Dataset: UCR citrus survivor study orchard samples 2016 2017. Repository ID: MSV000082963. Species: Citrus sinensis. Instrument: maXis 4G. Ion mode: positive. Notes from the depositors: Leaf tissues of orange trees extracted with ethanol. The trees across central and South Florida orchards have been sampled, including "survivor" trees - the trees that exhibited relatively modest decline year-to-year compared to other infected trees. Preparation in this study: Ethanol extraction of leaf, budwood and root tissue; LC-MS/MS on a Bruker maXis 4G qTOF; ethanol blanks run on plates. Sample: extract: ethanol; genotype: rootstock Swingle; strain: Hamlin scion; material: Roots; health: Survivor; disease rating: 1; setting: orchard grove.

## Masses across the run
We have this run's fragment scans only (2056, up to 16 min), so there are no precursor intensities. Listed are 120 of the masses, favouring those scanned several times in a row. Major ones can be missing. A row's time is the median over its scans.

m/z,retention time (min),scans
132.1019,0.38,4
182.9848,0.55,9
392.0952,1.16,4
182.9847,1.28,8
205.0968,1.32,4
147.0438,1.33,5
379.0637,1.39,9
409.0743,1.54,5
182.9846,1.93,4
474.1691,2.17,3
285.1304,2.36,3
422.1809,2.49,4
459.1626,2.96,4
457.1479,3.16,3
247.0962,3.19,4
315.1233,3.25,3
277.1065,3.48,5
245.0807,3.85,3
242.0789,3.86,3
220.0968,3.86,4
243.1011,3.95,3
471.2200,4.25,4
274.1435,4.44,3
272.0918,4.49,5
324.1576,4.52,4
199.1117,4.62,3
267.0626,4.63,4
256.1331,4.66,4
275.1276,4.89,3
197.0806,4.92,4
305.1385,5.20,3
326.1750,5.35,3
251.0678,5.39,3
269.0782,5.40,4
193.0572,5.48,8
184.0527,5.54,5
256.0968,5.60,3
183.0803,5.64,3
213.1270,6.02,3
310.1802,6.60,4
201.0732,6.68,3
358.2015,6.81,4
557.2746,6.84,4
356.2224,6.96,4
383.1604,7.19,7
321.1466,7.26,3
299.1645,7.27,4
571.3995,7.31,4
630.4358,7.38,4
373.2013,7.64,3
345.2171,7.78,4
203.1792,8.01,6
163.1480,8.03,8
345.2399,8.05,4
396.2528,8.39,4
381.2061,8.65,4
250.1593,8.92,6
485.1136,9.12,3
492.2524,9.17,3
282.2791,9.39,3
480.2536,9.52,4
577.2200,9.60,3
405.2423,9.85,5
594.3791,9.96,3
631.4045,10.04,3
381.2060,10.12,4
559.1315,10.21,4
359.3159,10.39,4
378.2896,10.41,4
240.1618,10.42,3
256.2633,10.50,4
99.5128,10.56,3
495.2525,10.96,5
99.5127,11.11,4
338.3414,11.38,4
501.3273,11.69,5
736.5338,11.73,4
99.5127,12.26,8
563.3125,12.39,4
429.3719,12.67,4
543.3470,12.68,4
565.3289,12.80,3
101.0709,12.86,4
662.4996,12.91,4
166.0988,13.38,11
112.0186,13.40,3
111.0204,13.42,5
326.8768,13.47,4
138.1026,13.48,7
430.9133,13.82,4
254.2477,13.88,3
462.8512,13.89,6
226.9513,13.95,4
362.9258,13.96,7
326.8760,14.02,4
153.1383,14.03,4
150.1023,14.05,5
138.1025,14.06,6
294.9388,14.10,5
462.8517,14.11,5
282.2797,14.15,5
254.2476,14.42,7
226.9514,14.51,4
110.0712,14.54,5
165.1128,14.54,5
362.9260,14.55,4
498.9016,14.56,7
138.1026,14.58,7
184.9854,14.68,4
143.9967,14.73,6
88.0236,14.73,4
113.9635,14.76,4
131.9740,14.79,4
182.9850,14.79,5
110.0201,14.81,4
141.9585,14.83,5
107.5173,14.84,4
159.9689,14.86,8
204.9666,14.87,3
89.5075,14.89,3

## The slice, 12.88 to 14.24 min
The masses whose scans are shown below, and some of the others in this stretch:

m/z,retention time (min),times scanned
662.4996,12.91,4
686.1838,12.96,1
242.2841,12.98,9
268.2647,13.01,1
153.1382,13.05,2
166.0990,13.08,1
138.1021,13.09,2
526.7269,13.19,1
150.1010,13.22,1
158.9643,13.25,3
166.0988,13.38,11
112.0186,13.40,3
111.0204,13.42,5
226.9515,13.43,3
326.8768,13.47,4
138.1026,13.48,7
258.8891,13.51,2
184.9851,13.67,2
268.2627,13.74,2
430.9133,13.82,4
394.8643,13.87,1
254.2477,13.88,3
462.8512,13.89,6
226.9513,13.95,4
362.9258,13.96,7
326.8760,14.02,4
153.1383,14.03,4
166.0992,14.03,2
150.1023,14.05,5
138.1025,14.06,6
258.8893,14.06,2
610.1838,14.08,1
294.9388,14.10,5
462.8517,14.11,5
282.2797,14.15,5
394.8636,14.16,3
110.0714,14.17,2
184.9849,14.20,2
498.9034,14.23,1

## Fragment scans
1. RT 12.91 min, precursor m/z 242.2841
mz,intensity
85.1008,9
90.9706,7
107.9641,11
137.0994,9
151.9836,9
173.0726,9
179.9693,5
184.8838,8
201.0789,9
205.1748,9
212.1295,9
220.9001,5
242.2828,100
Tentative composition C16H36N+.

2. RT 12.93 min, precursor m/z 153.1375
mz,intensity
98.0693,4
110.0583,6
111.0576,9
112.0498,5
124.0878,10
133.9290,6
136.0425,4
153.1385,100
Tentative composition C9H17N2+. A better scan would help confirm this.

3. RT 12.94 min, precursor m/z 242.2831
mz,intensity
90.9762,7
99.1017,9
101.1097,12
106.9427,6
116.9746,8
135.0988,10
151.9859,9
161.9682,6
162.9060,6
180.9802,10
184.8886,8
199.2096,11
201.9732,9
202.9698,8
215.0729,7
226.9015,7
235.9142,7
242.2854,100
Tentative composition C16H36N+. A better scan would help confirm this.

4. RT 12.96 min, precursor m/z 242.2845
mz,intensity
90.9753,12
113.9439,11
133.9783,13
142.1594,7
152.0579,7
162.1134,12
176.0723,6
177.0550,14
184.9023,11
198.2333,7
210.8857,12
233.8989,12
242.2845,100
Tentative composition C16H36N+.

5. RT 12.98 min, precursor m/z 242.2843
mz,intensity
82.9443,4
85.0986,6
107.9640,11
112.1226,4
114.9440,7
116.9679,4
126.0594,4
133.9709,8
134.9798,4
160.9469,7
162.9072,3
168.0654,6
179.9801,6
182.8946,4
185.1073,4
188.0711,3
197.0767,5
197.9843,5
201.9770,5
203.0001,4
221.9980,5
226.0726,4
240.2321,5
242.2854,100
Tentative composition C16H36N+.

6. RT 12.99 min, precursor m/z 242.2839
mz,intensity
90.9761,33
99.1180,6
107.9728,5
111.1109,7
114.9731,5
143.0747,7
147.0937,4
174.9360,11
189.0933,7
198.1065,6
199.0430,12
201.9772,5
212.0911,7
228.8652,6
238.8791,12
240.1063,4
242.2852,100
Tentative composition C16H36N+.

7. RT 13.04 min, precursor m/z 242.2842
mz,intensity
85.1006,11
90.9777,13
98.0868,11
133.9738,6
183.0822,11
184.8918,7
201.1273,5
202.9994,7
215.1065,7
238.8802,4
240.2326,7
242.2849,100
Tentative composition C16H36N+.

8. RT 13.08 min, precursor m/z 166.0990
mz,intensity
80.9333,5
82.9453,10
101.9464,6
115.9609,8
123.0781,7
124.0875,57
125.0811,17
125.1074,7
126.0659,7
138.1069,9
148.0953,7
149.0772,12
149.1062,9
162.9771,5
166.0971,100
Mass differences fit C2H2O to 124.0875. Tentative composition C8H12N3O+. A better scan would help confirm this.

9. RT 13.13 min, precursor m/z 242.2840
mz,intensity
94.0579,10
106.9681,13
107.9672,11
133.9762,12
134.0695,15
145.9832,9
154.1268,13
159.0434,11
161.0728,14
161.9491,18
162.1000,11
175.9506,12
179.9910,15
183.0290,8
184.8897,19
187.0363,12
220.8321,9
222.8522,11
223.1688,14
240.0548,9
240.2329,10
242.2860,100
Tentative composition C16H36N+. Much of the strong signal is not assigned to this ion.

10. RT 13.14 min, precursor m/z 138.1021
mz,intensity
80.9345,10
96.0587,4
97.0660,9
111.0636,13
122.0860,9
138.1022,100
Ion C7H12N3+, likely [M+H]+ of C7H11N3; structure open.

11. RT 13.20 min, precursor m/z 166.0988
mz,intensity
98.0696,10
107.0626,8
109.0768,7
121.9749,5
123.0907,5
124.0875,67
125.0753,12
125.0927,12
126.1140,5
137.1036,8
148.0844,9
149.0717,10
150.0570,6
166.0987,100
Mass differences fit NH3 to 149.0717, C2H2O to 124.0875. Tentative composition C8H12N3O+. A better scan would help confirm this. Estimated probability 0.76.
Candidates for C8H11N3O [M+H]+, with the chance of each:
- N-(2,5-dimethylpyrimidin-4-yl)acetamide, CC(=O)Nc1nc(C)ncc1C (in silico), p=6%
- CC(=O)Nc1cnc(C)nc1C (in silico), p=3%
- CC(=O)Nc1nc(C)cnc1C (in silico), p=3%
- none of these, p=88%

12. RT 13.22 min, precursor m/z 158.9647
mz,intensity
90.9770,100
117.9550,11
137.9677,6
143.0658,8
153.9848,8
Likely salt cluster ion. A better scan would help confirm this. Estimated probability 0.94.

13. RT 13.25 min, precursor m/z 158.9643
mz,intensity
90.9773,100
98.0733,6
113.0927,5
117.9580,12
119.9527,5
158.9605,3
Likely salt cluster ion. A better scan would help confirm this. Estimated probability 0.75.

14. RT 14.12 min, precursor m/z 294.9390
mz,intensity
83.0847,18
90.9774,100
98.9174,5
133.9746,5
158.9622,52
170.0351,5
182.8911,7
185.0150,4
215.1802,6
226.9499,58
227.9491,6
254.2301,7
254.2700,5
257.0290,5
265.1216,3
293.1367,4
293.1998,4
Likely salt cluster ion. Estimated probability 0.97.

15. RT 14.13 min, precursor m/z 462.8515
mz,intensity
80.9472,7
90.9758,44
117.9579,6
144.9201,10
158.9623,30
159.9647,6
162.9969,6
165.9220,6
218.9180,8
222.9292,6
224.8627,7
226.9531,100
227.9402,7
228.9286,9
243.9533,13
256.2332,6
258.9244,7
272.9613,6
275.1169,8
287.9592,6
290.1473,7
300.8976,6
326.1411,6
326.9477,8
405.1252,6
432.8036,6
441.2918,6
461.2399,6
Likely inorganic or metal-containing ion. A better scan would help confirm this. Estimated probability 0.78.

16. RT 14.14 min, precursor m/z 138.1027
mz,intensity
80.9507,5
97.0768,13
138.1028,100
The ion is C7H12N3+. A better scan would help confirm this. Estimated probability 0.96.

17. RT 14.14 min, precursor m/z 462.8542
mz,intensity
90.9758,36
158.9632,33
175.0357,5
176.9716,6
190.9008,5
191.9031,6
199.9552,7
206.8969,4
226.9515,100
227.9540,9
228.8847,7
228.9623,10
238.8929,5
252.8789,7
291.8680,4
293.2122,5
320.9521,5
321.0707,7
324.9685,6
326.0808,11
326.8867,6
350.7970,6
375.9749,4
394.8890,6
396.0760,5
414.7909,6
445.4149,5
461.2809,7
Likely inorganic or metal-containing ion. A better scan would help confirm this. Estimated probability 0.72.

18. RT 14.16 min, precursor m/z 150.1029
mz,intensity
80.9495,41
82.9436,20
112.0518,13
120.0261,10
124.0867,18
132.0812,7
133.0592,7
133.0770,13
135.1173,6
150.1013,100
Mass differences fit NH3 to 133.0770. Tentative composition C8H12N3+. A better scan would help confirm this.

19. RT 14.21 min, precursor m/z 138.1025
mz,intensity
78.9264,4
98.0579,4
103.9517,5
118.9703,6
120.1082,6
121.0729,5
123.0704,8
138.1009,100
Tentative composition C7H12N3+.

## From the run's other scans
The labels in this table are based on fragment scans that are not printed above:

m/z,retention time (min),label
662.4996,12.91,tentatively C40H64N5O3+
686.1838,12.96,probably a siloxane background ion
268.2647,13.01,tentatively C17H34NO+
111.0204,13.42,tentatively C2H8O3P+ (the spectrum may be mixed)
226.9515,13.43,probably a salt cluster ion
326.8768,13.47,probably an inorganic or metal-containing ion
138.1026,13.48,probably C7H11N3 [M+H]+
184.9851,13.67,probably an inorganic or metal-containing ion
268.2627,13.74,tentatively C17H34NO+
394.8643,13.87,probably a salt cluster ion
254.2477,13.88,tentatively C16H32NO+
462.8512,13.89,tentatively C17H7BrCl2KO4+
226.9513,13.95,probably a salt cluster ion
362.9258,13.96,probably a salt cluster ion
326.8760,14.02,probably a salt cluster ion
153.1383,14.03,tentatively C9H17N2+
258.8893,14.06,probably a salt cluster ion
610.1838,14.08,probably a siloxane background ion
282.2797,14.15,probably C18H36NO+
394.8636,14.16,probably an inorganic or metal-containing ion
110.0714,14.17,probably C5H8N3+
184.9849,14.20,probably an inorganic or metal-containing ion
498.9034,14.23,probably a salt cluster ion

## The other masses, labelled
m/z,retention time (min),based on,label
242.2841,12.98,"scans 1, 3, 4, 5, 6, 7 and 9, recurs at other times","tentatively C16H36N+ (perhaps background, or a peak's tail)"
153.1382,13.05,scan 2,tentatively C9H17N2+
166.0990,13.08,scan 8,tentatively C8H12N3O+
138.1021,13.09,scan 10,probably C7H11N3 [M+H]+
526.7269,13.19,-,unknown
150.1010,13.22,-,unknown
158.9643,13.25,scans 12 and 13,probably a salt cluster ion
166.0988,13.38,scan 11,tentatively C8H12N3O+
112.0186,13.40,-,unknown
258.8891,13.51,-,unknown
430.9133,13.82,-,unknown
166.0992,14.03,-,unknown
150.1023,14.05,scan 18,tentatively C8H12N3+
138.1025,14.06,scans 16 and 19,probably C7H12N3+
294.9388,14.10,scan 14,probably a salt cluster ion
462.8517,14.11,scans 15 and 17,probably an inorganic or metal-containing ion